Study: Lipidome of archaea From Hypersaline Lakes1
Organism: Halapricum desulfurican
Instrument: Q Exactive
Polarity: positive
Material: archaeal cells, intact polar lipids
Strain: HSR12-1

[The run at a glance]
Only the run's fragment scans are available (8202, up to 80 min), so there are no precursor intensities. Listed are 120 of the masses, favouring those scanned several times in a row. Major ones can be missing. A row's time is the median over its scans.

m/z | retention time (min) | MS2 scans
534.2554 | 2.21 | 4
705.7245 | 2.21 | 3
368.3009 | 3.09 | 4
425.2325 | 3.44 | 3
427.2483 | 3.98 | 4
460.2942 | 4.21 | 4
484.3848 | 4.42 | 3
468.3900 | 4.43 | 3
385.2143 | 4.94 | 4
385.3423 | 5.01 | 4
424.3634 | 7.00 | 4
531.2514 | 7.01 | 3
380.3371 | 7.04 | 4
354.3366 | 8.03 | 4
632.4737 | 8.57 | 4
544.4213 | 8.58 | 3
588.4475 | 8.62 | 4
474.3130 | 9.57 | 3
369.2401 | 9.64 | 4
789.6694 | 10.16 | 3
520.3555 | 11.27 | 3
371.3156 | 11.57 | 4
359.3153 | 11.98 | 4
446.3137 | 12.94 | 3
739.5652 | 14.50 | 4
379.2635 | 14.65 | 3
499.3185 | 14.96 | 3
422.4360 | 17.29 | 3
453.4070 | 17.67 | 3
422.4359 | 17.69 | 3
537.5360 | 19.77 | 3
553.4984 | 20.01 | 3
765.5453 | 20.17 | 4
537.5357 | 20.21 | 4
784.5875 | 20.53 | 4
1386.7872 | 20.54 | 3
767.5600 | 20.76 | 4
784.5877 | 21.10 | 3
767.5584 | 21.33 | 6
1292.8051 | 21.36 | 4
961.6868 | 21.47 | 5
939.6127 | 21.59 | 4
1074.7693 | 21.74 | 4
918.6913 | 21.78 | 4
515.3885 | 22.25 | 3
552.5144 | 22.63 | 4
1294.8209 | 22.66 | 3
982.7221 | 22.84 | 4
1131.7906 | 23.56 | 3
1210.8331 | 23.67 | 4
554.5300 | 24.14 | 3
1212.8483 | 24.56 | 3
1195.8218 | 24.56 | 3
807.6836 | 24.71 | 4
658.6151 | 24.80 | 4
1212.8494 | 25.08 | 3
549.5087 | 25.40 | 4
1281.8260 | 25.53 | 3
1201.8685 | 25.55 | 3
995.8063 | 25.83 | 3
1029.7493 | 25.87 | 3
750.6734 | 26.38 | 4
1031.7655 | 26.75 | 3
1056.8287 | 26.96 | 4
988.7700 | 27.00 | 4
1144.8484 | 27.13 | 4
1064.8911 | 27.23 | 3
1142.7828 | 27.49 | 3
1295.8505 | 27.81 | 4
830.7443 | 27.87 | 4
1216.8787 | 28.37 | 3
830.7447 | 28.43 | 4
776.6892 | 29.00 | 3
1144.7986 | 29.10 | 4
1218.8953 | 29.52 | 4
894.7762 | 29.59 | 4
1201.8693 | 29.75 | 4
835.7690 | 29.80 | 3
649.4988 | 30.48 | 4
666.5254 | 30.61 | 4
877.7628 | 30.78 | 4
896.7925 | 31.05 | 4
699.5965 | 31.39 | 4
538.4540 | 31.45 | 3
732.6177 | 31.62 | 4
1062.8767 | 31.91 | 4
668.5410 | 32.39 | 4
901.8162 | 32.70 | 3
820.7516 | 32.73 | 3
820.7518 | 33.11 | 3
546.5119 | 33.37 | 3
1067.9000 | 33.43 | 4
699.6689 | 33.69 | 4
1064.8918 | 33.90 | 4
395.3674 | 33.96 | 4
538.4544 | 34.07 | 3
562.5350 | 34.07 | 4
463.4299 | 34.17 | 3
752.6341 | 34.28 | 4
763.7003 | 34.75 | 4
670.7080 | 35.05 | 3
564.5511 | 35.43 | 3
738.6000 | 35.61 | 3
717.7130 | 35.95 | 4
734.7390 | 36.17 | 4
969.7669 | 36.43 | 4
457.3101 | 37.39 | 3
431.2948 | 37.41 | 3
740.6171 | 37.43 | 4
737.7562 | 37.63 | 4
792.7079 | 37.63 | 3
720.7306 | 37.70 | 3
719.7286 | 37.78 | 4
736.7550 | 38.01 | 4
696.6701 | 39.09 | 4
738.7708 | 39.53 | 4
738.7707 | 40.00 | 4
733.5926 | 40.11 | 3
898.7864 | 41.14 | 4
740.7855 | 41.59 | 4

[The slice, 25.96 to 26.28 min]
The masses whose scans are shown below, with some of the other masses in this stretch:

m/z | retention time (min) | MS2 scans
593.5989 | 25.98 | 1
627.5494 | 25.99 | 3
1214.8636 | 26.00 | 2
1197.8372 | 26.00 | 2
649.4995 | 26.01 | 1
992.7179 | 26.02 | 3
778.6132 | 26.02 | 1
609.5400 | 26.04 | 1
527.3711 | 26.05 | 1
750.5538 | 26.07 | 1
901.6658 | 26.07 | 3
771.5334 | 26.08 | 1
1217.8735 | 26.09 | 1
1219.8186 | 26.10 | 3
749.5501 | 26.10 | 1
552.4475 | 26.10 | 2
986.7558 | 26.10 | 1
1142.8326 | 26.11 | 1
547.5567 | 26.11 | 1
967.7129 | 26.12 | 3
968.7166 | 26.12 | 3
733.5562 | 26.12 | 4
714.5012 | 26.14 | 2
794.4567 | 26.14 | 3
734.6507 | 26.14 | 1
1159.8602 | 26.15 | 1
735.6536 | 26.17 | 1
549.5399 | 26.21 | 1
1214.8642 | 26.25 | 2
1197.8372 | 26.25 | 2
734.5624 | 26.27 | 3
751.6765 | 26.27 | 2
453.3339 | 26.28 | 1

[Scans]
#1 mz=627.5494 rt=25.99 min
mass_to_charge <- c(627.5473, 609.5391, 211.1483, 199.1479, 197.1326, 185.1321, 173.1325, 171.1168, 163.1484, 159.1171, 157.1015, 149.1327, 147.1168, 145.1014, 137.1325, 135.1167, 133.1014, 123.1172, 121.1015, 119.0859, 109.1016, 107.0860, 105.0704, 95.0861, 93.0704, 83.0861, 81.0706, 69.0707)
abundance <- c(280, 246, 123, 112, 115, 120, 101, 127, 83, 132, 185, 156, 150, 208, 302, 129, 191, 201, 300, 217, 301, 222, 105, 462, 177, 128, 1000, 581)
By mass alone: 163.1484 C12H19+, 159.1171 C12H15+, 157.1015 C12H13+, 145.1014 C11H13+, 133.1014 C10H13+, 123.1172 C9H15+, 121.1015 C9H13+, 119.0859 C9H11+, 109.1016 C8H13+, 107.0860 C8H11+, 105.0704 C8H9+, 95.0861 C7H11+, 93.0704 C7H9+, 83.0861 C6H11+, 81.0706 C6H9+.

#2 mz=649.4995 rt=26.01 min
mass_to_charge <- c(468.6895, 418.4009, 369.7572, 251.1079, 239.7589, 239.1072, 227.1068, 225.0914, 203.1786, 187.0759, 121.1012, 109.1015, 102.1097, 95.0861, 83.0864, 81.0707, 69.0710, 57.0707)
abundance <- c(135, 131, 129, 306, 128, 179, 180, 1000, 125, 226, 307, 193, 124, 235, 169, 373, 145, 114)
Tentatively menaquinone-7, CC(C)=CCCC(C)=CCCC(C)=CCCC(C)=CCCC(C)=CCCC(C)=CCCC(C)=CCC1=C(C)C(=O)c2ccccc2C1=O or a related isomer (C46H64O2, [M+H]+). Likely class: Prenol lipids.
Peaks: 57.0707 C4H9+ | 69.0710 C5H9+ | 81.0707 C6H9+ | 83.0864 C6H11+ | 95.0861 C7H11+ | 109.1015 C8H13+ | 121.1012 C9H13+ | 187.0759 C12H11O2+ | 225.0914 C15H13O2+ | 227.1068 C15H15O2+ | 239.1072 C16H15O2+ | 251.1079 C17H15O2+
Structure candidates for C46H64O2 [M+H]+, most likely first: menaquinone-7, CC(C)=CCCC(C)=CCCC(C)=CCCC(C)=CCCC(C)=CCCC(C)=CCCC(C)=CCC1=C(C)C(=O)c2ccccc2C1=O 21% | CC=C(CCC=C(C)CCC=C(C)CCC=C(C)CCC=C(C)CCC=C(C)CCC=C(C)C)CC1=C(C)C(=O)c2ccccc2C1=O 5% | CC(C)=CCCC(C)=CCCC(C)=CCCC(C)=CC(CC=C(C)CCC=C(C)CCC=C(C)C)C1=C(C)C(=O)c2ccccc2C1=O 5% | something else 69%

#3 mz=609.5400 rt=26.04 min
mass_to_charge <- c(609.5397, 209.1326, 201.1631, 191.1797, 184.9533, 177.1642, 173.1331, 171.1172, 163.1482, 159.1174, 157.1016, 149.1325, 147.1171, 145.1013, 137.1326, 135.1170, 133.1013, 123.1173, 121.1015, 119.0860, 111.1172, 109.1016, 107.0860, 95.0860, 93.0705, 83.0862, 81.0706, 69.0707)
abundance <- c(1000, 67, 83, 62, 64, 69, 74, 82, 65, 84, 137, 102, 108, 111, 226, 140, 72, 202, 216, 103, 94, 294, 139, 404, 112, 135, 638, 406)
Formula candidates: C45H69+, score 0.64. If C45H69+: assigned product ions: 209.1326 C16H17+, 191.1797 C14H23+, 177.1642 C13H21+, 173.1331 C13H17+, 171.1172 C13H15+, 163.1482 C12H19+, 159.1174 C12H15+, 157.1016 C12H13+, 149.1325 C11H17+, 147.1171 C11H15+, 145.1013 C11H13+, 137.1326 C10H17+, 135.1170 C10H15+, 133.1013 C10H13+, 123.1173 C9H15+, 121.1015 C9H13+, 119.0860 C9H11+, 111.1172 C8H15+, 109.1016 C8H13+, 107.0860 C8H11+, 95.0860 C7H11+, 93.0705 C7H9+, 83.0862 C6H11+, 81.0706 C6H9+, 69.0707 C5H9+.

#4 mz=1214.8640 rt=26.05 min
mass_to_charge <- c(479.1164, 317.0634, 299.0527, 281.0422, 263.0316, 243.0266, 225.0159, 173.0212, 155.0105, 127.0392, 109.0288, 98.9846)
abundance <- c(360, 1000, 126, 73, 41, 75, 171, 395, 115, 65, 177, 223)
By mass alone: 127.0392 C6H7O3+, 109.0288 C6H5O2+.

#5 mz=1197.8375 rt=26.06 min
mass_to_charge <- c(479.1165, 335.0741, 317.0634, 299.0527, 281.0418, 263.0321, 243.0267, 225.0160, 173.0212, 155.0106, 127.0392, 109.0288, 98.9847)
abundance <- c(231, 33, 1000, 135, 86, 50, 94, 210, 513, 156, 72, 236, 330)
By mass alone: 127.0392 C6H7O3+, 109.0288 C6H5O2+.

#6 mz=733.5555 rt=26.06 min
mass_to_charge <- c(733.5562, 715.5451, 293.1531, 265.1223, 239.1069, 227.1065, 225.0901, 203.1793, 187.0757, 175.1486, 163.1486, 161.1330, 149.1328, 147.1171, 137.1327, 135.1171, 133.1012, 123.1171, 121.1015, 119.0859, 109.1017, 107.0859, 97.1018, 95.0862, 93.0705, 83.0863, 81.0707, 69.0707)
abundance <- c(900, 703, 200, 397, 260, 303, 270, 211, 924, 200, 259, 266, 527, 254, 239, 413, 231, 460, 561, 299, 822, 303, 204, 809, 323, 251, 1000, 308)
Best ion formula, uncertain: C51H73O3+.
Peaks: 69.0707 C5H9+ | 81.0707 C6H9+ | 83.0863 C6H11+ | 93.0705 C7H9+ | 95.0862 C7H11+ | 97.1018 C7H13+ | 107.0859 C8H11+ | 109.1017 C8H13+ | 119.0859 C9H11+ | 121.1015 C9H13+ | 123.1171 C9H15+ | 133.1012 C10H13+ | 135.1171 C10H15+ | 137.1327 C10H17+ | 147.1171 C11H15+ | 149.1328 C11H17+ | 161.1330 C12H17+ | 163.1486 C12H19+ | 175.1486 C13H19+ | 187.0757 C12H11O2+ | 239.1069 C16H15O2+ | 733.5562 precursor

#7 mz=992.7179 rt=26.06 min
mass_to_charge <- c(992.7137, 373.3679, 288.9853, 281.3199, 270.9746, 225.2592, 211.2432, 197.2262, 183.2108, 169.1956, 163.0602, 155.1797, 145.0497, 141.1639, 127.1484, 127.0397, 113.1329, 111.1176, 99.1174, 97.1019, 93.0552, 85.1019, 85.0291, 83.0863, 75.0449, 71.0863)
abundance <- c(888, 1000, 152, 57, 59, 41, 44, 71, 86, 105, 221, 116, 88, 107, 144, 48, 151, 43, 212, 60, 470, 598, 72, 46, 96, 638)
By mass alone: 169.1956 C12H25+, 155.1797 C11H23+, 127.1484 C9H19+, 113.1329 C8H17+, 99.1174 C7H15+, 97.1019 C7H13+, 93.0552 C3H9O3+, 85.1019 C6H13+, 85.0291 C4H5O2+, 75.0449 C3H7O2+, 71.0863 C5H11+.

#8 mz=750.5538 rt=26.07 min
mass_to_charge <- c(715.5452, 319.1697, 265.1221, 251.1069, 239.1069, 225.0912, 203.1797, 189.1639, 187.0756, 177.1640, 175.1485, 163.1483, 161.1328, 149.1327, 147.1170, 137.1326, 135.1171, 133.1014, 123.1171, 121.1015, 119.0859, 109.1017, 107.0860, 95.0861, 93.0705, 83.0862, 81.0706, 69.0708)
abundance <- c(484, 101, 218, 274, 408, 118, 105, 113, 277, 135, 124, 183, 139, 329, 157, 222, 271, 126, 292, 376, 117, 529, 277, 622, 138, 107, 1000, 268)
By mass alone: 161.1328 C12H17+, 135.1171 C10H15+, 133.1014 C10H13+, 123.1171 C9H15+, 121.1015 C9H13+, 119.0859 C9H11+, 109.1017 C8H13+, 107.0860 C8H11+, 95.0861 C7H11+, 93.0705 C7H9+, 83.0862 C6H11+, 81.0706 C6H9+.

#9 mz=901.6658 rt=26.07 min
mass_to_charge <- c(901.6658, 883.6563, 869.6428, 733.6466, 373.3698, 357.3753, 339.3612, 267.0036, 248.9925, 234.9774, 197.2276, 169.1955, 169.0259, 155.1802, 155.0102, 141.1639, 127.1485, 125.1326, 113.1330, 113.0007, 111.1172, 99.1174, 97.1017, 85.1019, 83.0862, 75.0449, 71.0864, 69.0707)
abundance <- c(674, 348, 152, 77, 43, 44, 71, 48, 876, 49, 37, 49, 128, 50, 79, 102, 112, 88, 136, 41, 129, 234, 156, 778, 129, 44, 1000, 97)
Tentatively PGP-Me, COP(=O)(O)OCC(O)COP(=O)(O)OCC(COCCC(C)CCCC(C)CCCC(C)CCCC(C)C)OCCC(C)CCCC(C)CCCC(C)CCCC(C)C or a related isomer (C47H98O11P2, [M+H]+).
Peaks: 69.0707 C5H9+ | 71.0864 C5H11+ | 75.0449 C3H7O2+ | 83.0862 C6H11+ | 85.1019 C6H13+ | 97.1017 C7H13+ | 99.1174 C7H15+ | 111.1172 C8H15+ | 113.0007 CH6O4P+ | 113.1330 C8H17+ | 125.1326 C9H17+ | 127.1485 C9H19+ | 141.1639 C10H21+ | 155.0102 C3H8O5P+ | 155.1802 C11H23+ | 169.0259 C4H10O5P+ | 169.1955 C12H25+ | 234.9774 C3H9O8P2+ | 267.0036 C4H13O9P2+ | 357.3753 C23H49O2+ | 373.3698 C23H49O3+ | 869.6428 C46H95O10P2+ (CH4O lost) | 901.6658 precursor

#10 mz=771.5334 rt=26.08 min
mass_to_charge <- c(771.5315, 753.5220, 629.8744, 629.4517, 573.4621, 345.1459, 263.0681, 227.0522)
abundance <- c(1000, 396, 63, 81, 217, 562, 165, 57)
Composition C51H72NaO4+; not identified further. This ion alone may not settle the call.

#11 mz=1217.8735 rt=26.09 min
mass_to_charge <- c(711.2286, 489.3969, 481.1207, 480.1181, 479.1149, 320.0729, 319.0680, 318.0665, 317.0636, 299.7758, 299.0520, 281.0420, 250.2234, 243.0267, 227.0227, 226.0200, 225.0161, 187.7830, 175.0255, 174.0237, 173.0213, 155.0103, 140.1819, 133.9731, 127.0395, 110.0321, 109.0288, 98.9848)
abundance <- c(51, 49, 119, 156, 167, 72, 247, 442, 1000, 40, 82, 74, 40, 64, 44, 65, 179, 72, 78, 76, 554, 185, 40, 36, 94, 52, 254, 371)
By mass alone: 127.0395 C6H7O3+, 109.0288 C6H5O2+.

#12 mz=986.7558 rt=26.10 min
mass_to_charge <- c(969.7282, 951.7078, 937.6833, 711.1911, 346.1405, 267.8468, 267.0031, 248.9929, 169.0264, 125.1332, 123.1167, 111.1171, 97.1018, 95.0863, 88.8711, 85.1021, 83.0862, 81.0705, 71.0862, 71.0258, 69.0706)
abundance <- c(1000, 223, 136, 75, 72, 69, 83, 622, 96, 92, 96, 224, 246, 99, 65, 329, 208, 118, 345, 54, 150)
By mass alone: 125.1332 C9H17+, 111.1171 C8H15+, 97.1018 C7H13+, 95.0863 C7H11+, 83.0862 C6H11+, 81.0705 C6H9+, 71.0862 C5H11+, 69.0706 C5H9+.

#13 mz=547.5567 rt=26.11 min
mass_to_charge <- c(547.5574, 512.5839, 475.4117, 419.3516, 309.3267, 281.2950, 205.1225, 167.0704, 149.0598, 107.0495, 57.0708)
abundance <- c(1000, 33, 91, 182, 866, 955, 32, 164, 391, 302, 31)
Best ion formula, uncertain: C36H71N2O+.

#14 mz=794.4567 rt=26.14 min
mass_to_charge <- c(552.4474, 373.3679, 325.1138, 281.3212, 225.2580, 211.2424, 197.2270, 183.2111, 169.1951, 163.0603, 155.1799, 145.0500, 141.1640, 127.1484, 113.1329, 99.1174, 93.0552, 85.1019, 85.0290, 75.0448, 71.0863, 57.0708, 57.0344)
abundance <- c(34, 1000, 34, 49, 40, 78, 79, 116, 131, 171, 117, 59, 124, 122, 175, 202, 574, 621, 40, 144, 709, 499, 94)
By mass alone: 155.1799 C11H23+, 145.0500 C6H9O4+, 141.1640 C10H21+, 127.1484 C9H19+, 113.1329 C8H17+, 99.1174 C7H15+, 93.0552 C3H9O3+, 85.1019 C6H13+, 75.0448 C3H7O2+, 71.0863 C5H11+.

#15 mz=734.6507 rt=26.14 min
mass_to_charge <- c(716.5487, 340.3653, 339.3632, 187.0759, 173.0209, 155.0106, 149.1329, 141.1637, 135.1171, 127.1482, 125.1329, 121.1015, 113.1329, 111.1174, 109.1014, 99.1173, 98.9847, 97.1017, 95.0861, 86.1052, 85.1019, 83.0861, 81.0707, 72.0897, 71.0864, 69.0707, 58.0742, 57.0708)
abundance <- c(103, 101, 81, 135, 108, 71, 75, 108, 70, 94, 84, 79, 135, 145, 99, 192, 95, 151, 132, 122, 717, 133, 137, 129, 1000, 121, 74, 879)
C43H90O6P+; most likely C43H89O6P as [M+H]+. No structure assigned. What was isolated is the M+1 isotope of that ion.

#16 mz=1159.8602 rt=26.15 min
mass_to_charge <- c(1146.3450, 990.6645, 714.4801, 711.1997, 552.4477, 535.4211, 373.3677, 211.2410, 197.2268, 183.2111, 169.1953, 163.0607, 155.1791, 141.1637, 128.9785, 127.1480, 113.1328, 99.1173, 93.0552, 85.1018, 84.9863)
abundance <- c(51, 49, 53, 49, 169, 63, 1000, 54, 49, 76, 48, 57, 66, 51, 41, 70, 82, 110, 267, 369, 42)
By mass alone: 163.0607 C6H11O5+, 113.1328 C8H17+, 99.1173 C7H15+, 93.0552 C3H9O3+, 85.1018 C6H13+.

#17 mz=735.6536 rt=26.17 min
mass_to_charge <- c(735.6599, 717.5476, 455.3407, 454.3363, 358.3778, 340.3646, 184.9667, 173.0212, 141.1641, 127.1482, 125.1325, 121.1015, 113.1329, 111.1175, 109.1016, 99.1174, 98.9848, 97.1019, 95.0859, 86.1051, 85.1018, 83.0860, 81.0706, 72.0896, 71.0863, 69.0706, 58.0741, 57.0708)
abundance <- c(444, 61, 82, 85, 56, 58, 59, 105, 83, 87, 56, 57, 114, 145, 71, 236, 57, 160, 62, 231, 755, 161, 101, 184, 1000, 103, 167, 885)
By mass alone: 141.1641 C10H21+, 121.1015 C9H13+, 113.1329 C8H17+, 111.1175 C8H15+, 109.1016 C8H13+, 99.1174 C7H15+, 97.1019 C7H13+, 95.0859 C7H11+, 85.1018 C6H13+, 83.0860 C6H11+, 81.0706 C6H9+, 71.0863 C5H11+, 69.0706 C5H9+.

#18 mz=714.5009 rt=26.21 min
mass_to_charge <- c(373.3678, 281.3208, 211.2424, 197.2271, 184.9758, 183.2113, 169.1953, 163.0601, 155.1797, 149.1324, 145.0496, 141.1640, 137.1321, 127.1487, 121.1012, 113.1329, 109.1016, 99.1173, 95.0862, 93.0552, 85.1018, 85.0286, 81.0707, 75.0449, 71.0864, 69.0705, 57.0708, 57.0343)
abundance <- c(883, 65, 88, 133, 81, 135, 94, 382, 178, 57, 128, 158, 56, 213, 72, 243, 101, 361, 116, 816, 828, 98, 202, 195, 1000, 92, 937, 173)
By mass alone: 155.1797 C11H23+, 141.1640 C10H21+, 127.1487 C9H19+, 113.1329 C8H17+, 109.1016 C8H13+, 99.1173 C7H15+, 95.0862 C7H11+, 93.0552 C3H9O3+, 85.1018 C6H13+, 85.0286 C4H5O2+, 81.0707 C6H9+, 75.0449 C3H7O2+, 71.0864 C5H11+, 69.0705 C5H9+.

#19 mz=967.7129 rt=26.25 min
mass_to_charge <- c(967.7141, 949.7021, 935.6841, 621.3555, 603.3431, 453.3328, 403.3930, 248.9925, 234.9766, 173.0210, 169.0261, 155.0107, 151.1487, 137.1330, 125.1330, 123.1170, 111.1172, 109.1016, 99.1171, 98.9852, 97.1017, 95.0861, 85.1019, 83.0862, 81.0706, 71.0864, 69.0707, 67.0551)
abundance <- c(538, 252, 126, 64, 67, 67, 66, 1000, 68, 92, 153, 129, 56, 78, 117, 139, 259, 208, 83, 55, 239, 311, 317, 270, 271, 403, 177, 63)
By mass alone: 151.1487 C11H19+, 137.1330 C10H17+, 125.1330 C9H17+, 123.1170 C9H15+, 111.1172 C8H15+, 109.1016 C8H13+, 99.1171 C7H15+, 97.1017 C7H13+, 95.0861 C7H11+, 85.1019 C6H13+, 83.0862 C6H11+, 81.0706 C6H9+.

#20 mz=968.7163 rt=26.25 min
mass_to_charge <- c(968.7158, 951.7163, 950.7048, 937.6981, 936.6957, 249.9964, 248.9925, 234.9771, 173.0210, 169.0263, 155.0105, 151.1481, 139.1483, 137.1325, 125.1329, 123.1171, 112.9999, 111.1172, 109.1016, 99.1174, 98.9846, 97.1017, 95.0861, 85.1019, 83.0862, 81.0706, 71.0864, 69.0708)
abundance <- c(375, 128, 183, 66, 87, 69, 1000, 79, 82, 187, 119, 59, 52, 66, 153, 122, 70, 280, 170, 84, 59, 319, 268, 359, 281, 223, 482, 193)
By mass alone: 139.1483 C10H19+, 125.1329 C9H17+, 123.1171 C9H15+, 111.1172 C8H15+, 109.1016 C8H13+, 99.1174 C7H15+, 97.1017 C7H13+, 95.0861 C7H11+, 85.1019 C6H13+, 83.0862 C6H11+, 81.0706 C6H9+.

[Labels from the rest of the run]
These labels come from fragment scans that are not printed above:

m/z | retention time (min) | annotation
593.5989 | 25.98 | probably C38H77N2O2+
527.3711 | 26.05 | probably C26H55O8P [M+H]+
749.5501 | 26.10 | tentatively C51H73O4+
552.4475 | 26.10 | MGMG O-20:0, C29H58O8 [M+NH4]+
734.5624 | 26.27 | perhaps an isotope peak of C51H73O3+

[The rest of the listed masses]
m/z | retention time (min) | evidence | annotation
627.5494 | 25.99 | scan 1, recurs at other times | unassigned (perhaps background, or a peak's tail)
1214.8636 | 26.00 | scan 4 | unassigned
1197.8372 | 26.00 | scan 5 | unassigned
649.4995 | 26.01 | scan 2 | tentatively menaquinone-7 or an isomer, C46H64O2 [M+H]+
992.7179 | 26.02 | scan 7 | unassigned
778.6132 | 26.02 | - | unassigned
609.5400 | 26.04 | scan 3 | unassigned
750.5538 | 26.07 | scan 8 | unassigned
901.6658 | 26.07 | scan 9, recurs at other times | tentatively PGP-Me or an isomer, C47H98O11P2 [M+H]+ (perhaps background, or a peak's tail)
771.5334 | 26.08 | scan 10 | probably C51H72NaO4+
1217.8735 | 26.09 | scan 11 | unassigned
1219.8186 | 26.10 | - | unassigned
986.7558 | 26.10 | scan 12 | unassigned
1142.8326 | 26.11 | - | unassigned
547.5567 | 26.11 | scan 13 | tentatively C36H71N2O+
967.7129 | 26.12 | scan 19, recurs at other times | unassigned (perhaps background, or a peak's tail)
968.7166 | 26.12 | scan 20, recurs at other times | unassigned (perhaps background, or a peak's tail)
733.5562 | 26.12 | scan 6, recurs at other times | tentatively C51H73O3+ (perhaps background, or a peak's tail)
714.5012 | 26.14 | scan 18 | unassigned
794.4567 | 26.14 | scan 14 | unassigned
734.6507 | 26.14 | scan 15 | perhaps an isotope peak of C43H90O6P+
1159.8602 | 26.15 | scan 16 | unassigned
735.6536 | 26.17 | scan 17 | unassigned
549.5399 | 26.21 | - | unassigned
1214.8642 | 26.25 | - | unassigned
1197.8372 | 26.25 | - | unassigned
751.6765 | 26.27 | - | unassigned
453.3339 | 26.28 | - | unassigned